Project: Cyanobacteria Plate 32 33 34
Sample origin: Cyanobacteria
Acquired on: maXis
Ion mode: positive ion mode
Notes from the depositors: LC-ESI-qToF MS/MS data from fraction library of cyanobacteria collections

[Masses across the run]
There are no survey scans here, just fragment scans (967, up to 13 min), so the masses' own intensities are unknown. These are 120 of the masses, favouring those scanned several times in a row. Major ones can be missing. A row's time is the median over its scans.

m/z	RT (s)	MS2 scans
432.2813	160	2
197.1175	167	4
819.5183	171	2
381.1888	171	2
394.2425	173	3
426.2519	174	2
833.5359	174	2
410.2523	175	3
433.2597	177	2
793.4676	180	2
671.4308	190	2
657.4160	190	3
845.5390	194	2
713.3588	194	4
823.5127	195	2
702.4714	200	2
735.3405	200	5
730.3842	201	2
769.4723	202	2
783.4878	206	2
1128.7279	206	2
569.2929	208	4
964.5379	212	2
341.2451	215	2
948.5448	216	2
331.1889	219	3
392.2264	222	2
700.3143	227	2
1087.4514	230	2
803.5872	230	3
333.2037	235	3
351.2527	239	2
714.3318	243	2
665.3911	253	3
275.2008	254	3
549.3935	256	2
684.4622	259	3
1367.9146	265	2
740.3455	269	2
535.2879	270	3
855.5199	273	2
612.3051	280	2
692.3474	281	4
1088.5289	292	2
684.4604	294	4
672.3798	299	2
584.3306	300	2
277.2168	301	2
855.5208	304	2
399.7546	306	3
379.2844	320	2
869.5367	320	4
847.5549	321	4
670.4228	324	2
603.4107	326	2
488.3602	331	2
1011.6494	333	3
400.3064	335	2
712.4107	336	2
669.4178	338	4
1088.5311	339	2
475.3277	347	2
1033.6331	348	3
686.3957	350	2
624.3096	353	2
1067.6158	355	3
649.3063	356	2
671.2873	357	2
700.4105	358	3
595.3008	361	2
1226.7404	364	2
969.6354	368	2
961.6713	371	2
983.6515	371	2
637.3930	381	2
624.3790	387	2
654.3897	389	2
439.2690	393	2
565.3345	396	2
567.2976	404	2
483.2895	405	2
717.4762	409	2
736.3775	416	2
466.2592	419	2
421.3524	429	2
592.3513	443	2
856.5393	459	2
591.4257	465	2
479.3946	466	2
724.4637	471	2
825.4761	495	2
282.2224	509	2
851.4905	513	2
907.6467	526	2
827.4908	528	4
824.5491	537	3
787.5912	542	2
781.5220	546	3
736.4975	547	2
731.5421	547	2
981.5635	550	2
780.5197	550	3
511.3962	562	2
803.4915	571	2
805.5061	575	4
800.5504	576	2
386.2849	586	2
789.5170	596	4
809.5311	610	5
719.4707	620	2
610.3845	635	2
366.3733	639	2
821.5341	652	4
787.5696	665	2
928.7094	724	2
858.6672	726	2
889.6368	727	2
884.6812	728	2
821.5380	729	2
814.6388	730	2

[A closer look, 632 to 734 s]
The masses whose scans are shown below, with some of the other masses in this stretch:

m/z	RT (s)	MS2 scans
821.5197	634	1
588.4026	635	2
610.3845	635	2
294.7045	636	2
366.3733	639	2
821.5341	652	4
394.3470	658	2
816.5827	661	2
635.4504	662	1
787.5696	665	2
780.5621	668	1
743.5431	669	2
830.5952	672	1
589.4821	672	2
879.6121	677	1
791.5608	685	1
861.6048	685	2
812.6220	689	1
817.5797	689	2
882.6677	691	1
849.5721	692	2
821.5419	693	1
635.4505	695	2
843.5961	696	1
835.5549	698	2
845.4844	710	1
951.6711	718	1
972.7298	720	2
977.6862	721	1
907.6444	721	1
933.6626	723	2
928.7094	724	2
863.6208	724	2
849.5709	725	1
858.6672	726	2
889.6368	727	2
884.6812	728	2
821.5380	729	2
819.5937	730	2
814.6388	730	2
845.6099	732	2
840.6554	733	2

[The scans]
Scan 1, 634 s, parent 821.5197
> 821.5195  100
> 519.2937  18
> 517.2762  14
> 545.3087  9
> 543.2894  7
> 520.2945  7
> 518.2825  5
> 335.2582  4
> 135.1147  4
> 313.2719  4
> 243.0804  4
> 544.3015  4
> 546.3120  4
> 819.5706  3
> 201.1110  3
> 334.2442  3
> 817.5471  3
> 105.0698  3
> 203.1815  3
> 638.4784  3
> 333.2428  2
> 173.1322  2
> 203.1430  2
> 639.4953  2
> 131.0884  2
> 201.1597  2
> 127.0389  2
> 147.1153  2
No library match. Formula: undetermined. By mass alone: 173.1322 C13H17+, 105.0698 C8H9+.

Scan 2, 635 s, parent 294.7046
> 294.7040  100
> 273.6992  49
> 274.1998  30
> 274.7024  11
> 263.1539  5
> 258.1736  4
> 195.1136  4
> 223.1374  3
Likely inorganic or metal-containing ion. This scan alone may not settle the call.

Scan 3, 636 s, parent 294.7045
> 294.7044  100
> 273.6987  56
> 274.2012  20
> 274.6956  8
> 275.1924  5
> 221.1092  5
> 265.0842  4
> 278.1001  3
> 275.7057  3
Likely inorganic or metal-containing ion. This scan alone may not settle the call.

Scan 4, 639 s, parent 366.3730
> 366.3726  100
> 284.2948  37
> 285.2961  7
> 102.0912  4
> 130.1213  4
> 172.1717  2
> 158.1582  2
Likely N-cyclohexyloctadecanamide, CCCCCCCCCCCCCCCCCC(=O)NC1CCCCC1 or a close isomer (C24H47NO, [M+H]+). Class: Fatty Acyls.
Peak formulas, by exact mass: 366.3726 precursor; 284.2948 C18H38NO+ (loss of C6H10); 102.0912 C5H12NO+

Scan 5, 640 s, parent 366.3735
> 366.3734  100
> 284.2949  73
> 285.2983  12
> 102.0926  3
Ion formula probably C24H48NO+. This scan alone may not settle the call.
Peak formulas, by exact mass: 366.3734 precursor; 284.2949 C18H38NO+ (loss of C6H10)

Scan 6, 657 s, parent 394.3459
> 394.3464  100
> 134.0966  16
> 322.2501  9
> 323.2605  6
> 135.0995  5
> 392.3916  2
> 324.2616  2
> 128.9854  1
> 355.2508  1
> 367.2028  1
Tentatively DODPA, CC(C)(C)CC(C)(C)c1ccc(Nc2ccc(C(C)(C)CC(C)(C)C)cc2)cc1 (C28H43N, [M+H]+). This scan alone may not settle the call.
Structure candidates for C28H43N [M+H]+, most likely first: DODPA, CC(C)(C)CC(C)(C)c1ccc(Nc2ccc(C(C)(C)CC(C)(C)C)cc2)cc1 (66%); CCC(C)CC(C)(C)c1ccc(Nc2ccc(C(C)(C)CC(C)(C)C)cc2)cc1 (5%); not listed (29%)
Peak formulas, by exact mass: 394.3464 precursor; 323.2605 C23H33N+•; 134.0966 C9H12N+

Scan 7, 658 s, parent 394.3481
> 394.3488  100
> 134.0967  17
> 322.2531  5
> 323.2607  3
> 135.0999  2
[M+H]+ of C28H43N, probably DODPA, CC(C)(C)CC(C)(C)c1ccc(Nc2ccc(C(C)(C)CC(C)(C)C)cc2)cc1. Class: Benzene and substituted derivatives.
Structure candidates for C28H43N [M+H]+, most likely first: DODPA, CC(C)(C)CC(C)(C)c1ccc(Nc2ccc(C(C)(C)CC(C)(C)C)cc2)cc1 (71%); CCCCCC(C)(C)c1ccc(Nc2ccc(C(C)(C)CCCCC)cc2)cc1 (12%); CCC(C)(C)C(C)(C)c1ccc(Nc2ccc(C(C)(C)C(C)(C)CC)cc2)cc1 (4%); not listed (13%)
Peak formulas, by exact mass: 394.3488 precursor; 323.2607 C23H33N+•; 322.2531 C23H32N+ (piece *C(C)(C)c1ccc(Nc2ccc(C(C)(C)CC(C)(C)C)cc2)cc1); 134.0967 C9H12N+

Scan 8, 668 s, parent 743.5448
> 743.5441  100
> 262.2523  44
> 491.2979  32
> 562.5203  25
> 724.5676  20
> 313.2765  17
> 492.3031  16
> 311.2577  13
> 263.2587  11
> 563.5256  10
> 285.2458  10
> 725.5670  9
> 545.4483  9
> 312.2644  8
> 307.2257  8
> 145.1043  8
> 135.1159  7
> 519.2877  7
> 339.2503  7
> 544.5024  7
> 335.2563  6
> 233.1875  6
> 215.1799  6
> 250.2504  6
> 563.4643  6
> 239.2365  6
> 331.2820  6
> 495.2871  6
Ion formula probably C43H76NaO8+. This ion alone may not settle the call.

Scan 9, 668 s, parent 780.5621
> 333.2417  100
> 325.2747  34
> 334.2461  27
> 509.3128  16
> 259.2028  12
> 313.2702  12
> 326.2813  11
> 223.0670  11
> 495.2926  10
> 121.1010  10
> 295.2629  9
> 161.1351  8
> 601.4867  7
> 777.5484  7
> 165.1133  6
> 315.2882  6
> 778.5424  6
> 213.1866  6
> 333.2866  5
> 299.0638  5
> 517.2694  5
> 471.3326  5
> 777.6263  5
Fragments are those of a monogalactosyldiacylglycerol. Mass fits MGDG 17:1_18:4, C44H74O10, as [M+NH4]+.
Peak formulas, by exact mass: 509.3128 C28H45O8+; 495.2926 C27H43O8+; 471.3326 C26H47O7+; 333.2417 C21H33O3+; 325.2747 C20H37O3+; 315.2882 C19H39O3+; 295.2629 C19H35O2+; 121.1010 C9H13+

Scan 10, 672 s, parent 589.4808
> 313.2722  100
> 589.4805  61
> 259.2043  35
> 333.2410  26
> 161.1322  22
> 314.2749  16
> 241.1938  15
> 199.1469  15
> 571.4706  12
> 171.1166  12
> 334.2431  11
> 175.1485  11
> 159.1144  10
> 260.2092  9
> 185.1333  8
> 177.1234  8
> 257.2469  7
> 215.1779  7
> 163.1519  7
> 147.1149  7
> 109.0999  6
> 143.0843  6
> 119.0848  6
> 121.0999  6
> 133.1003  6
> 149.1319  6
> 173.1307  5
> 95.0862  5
C37H65O5+; most likely C37H64O5 as [M+H]+. No structure assigned. Class: Glycerolipids.
Peak formulas, by exact mass: 589.4805 precursor; 571.4706 C37H63O4+ (loss of H2O); 333.2410 C21H33O3+; 313.2722 C19H37O3+; 259.2043 C18H27O+; 257.2469 C16H33O2+; 241.1938 C18H25+; 215.1779 C16H23+; 199.1469 C15H19+; 185.1333 C14H17+; 175.1485 C13H19+; 171.1166 C13H15+; 161.1322 C12H17+; 149.1319 C11H17+; 133.1003 C10H13+; 119.0848 C9H11+; 95.0862 C7H11+

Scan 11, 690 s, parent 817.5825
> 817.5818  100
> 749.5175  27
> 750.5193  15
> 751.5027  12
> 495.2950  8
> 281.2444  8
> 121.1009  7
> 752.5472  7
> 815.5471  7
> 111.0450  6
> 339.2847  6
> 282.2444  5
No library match. Formula: undetermined. Losses from the precursor: C5H8 to 749.5175. By mass alone: 121.1009 C9H13+, 111.0450 C6H7O2+.

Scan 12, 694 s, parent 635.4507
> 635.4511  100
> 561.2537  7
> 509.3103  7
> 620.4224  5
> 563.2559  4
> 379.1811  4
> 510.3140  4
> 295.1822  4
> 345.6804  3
Ion formula C35H64NaO8+; adduct and structure open. This scan alone may not settle the call.

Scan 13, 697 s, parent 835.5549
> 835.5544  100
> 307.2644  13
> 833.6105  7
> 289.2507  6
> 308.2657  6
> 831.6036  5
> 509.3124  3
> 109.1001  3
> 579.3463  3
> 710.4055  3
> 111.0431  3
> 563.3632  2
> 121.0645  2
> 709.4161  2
C45H80NaO12+; most likely C45H80O12 as [M+Na]+. No structure assigned. This ion alone may not settle the call.
Peak formulas, by exact mass: 835.5544 precursor; 709.4161 C36H62NaO12+; 579.3463 C30H52NaO9+; 509.3124 C28H45O8+; 307.2644 C20H35O2+; 121.0645 C8H9O+; 111.0431 C6H7O2+; 109.1001 C8H13+

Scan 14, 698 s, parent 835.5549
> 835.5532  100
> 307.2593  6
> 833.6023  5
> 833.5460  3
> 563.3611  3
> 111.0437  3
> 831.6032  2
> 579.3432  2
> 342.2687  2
Ion formula probably C45H80NaO12+. This ion alone may not settle the call.

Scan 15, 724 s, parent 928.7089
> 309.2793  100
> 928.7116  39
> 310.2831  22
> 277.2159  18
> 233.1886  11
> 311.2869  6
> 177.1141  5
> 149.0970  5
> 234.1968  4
Ion formula probably C52H98NO12+.
Structure candidates for C52H94O12 [M+NH4]+, most likely first: CCCCCCCCC=CCCCCCCCC(=O)OCCOCCOCCOCCOCCOCCOCCOCCOCCOCCOc1ccc(CCCCCCCC)cc1 (in silico) (14%); not listed (86%)
Peak formulas, by exact mass: 928.7116 precursor; 309.2793 C20H37O2+; 277.2159 C18H29O2+; 233.1886 C16H25O+; 149.0970 C10H13O+

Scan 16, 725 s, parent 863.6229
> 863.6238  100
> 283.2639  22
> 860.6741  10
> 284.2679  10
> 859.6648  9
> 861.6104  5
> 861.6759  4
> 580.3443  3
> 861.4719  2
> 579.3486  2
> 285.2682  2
Ion formula C48H88NaO11+; adduct and structure open. This ion alone may not settle the call.

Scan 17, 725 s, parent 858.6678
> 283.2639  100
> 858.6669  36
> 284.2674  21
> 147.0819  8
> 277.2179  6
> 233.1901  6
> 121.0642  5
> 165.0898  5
Tentatively CCCCCCCCCCCCCCCC(=O)OCCOCCOCCOCCOCCOCCOCCOCCOCCOc1ccc(CCCCCCCC)cc1 or a related isomer (C48H88O11, [M+NH4]+). Class: Benzene and substituted derivatives.
Structure candidates for C48H88O11 [M+NH4]+, most likely first: CCCCCCCCCCCCCCCC(=O)OCCOCCOCCOCCOCCOCCOCCOCCOCCOc1ccc(CCCCCCCC)cc1 (43%); CCCCCCCCCCCCCCCC(=O)OCCOCCOCCOCCOCCOCCOCCOCCOCCOc1ccc(C(C)(C)CC(C)(C)C)cc1 (in silico) (3%); not listed (54%)
Peak formulas, by exact mass: 858.6669 precursor; 283.2639 C18H35O2+; 277.2179 C18H29O2+; 233.1901 C16H25O+; 165.0898 C10H13O2+; 121.0642 C8H9O+

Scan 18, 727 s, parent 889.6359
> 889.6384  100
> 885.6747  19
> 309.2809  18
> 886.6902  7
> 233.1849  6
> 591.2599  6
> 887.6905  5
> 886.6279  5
Ion formula probably C50H90NaO11+. This ion alone may not settle the call.

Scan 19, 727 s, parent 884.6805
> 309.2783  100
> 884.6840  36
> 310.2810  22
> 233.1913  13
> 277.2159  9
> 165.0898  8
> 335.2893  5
C50H94NO11+; most likely C50H90O11 as [M+NH4]+. No structure assigned. Class: Benzene and substituted derivatives.
Structure candidates for C50H90O11 [M+NH4]+, most likely first: CCCCCCCCC=CCCCCCCCC(=O)OCCOCCOCCOCCOCCOCCOCCOCCOCCOc1ccc(CCCCCCCC)cc1 (in silico) (20%); not listed (80%)
Peak formulas, by exact mass: 884.6840 precursor; 309.2783 C20H37O2+; 277.2159 C18H29O2+; 233.1913 C16H25O+; 165.0898 C10H13O2+

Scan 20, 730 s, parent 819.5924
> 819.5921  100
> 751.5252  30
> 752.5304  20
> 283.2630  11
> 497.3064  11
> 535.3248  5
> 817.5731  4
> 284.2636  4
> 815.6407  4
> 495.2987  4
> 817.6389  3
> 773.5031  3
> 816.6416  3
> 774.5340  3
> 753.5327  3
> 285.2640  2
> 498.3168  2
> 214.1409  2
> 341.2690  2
Ion formula probably C46H84NaO10+. This ion alone may not settle the call.

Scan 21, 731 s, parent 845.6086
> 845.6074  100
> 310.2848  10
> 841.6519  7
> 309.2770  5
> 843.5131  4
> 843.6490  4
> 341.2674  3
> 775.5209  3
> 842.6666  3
Ion formula probably C48H86NaO10+. This ion alone may not settle the call.

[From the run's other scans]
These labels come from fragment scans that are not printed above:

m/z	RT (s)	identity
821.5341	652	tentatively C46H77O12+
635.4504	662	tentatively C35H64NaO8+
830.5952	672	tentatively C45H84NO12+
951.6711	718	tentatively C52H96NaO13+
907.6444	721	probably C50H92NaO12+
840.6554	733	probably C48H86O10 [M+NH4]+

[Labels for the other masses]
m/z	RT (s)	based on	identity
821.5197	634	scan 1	not assigned
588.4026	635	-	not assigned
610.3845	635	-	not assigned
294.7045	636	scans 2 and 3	probably an inorganic or metal-containing ion
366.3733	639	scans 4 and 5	likely N-cyclohexyloctadecanamide or an isomer, C24H47NO [M+H]+, usually a lab contaminant
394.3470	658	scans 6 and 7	likely DODPA, C28H43N [M+H]+, usually a lab contaminant
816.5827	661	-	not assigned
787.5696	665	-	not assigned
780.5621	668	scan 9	MGDG 17:1_18:4, C44H74O10 [M+NH4]+
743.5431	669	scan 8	tentatively C43H76NaO8+
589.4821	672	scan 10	probably C37H64O5 [M+H]+
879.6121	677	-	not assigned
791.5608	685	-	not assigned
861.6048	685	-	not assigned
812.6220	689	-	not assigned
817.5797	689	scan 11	not assigned
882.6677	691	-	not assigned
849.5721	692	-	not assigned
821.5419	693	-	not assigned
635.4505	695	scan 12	probably C35H64NaO8+
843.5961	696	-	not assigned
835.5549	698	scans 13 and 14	probably C45H80O12 [M+Na]+
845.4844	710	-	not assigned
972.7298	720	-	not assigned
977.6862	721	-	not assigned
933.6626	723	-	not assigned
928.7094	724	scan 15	tentatively C52H98NO12+
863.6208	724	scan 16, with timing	probably [M+Na]+ of the molecule that gives 858.6672 (C48H88O11), usually a lab contaminant
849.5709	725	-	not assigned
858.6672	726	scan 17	tentatively CCCCCCCCCCCCCCCC(=O)OCCOCCOCCOCCOCCOCCOCCOCCOCCOc1ccc(CCCCCCCC)cc1 or an isomer, C48H88O11 [M+NH4]+, usually a lab contaminant
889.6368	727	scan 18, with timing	probably [M+Na]+ of the molecule that gives 884.6812 (C50H90O11)
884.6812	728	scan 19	probably C50H90O11 [M+NH4]+
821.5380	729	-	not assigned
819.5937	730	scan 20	tentatively C46H84NaO10+
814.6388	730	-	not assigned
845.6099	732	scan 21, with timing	probably [M+Na]+ of the molecule that gives 840.6554 (C48H86O10)

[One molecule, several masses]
- At 726 s, 2 masses probably come from one molecule, tentatively CCCCCCCCCCCCCCCC(=O)OCCOCCOCCOCCOCCOCCOCCOCCOCCOc1ccc(CCCCCCCC)cc1 or an isomer (C48H88O11), usually a lab contaminant: 858.6672 [M+NH4]+ and 863.6208 [M+Na]+.
- At 728 s, 2 masses probably come from one molecule, C50H90O11: 884.6812 [M+NH4]+ and 889.6368 [M+Na]+.
- At 733 s, 2 masses probably come from one molecule, C48H86O10: 840.6554 [M+NH4]+ and 845.6099 [M+Na]+.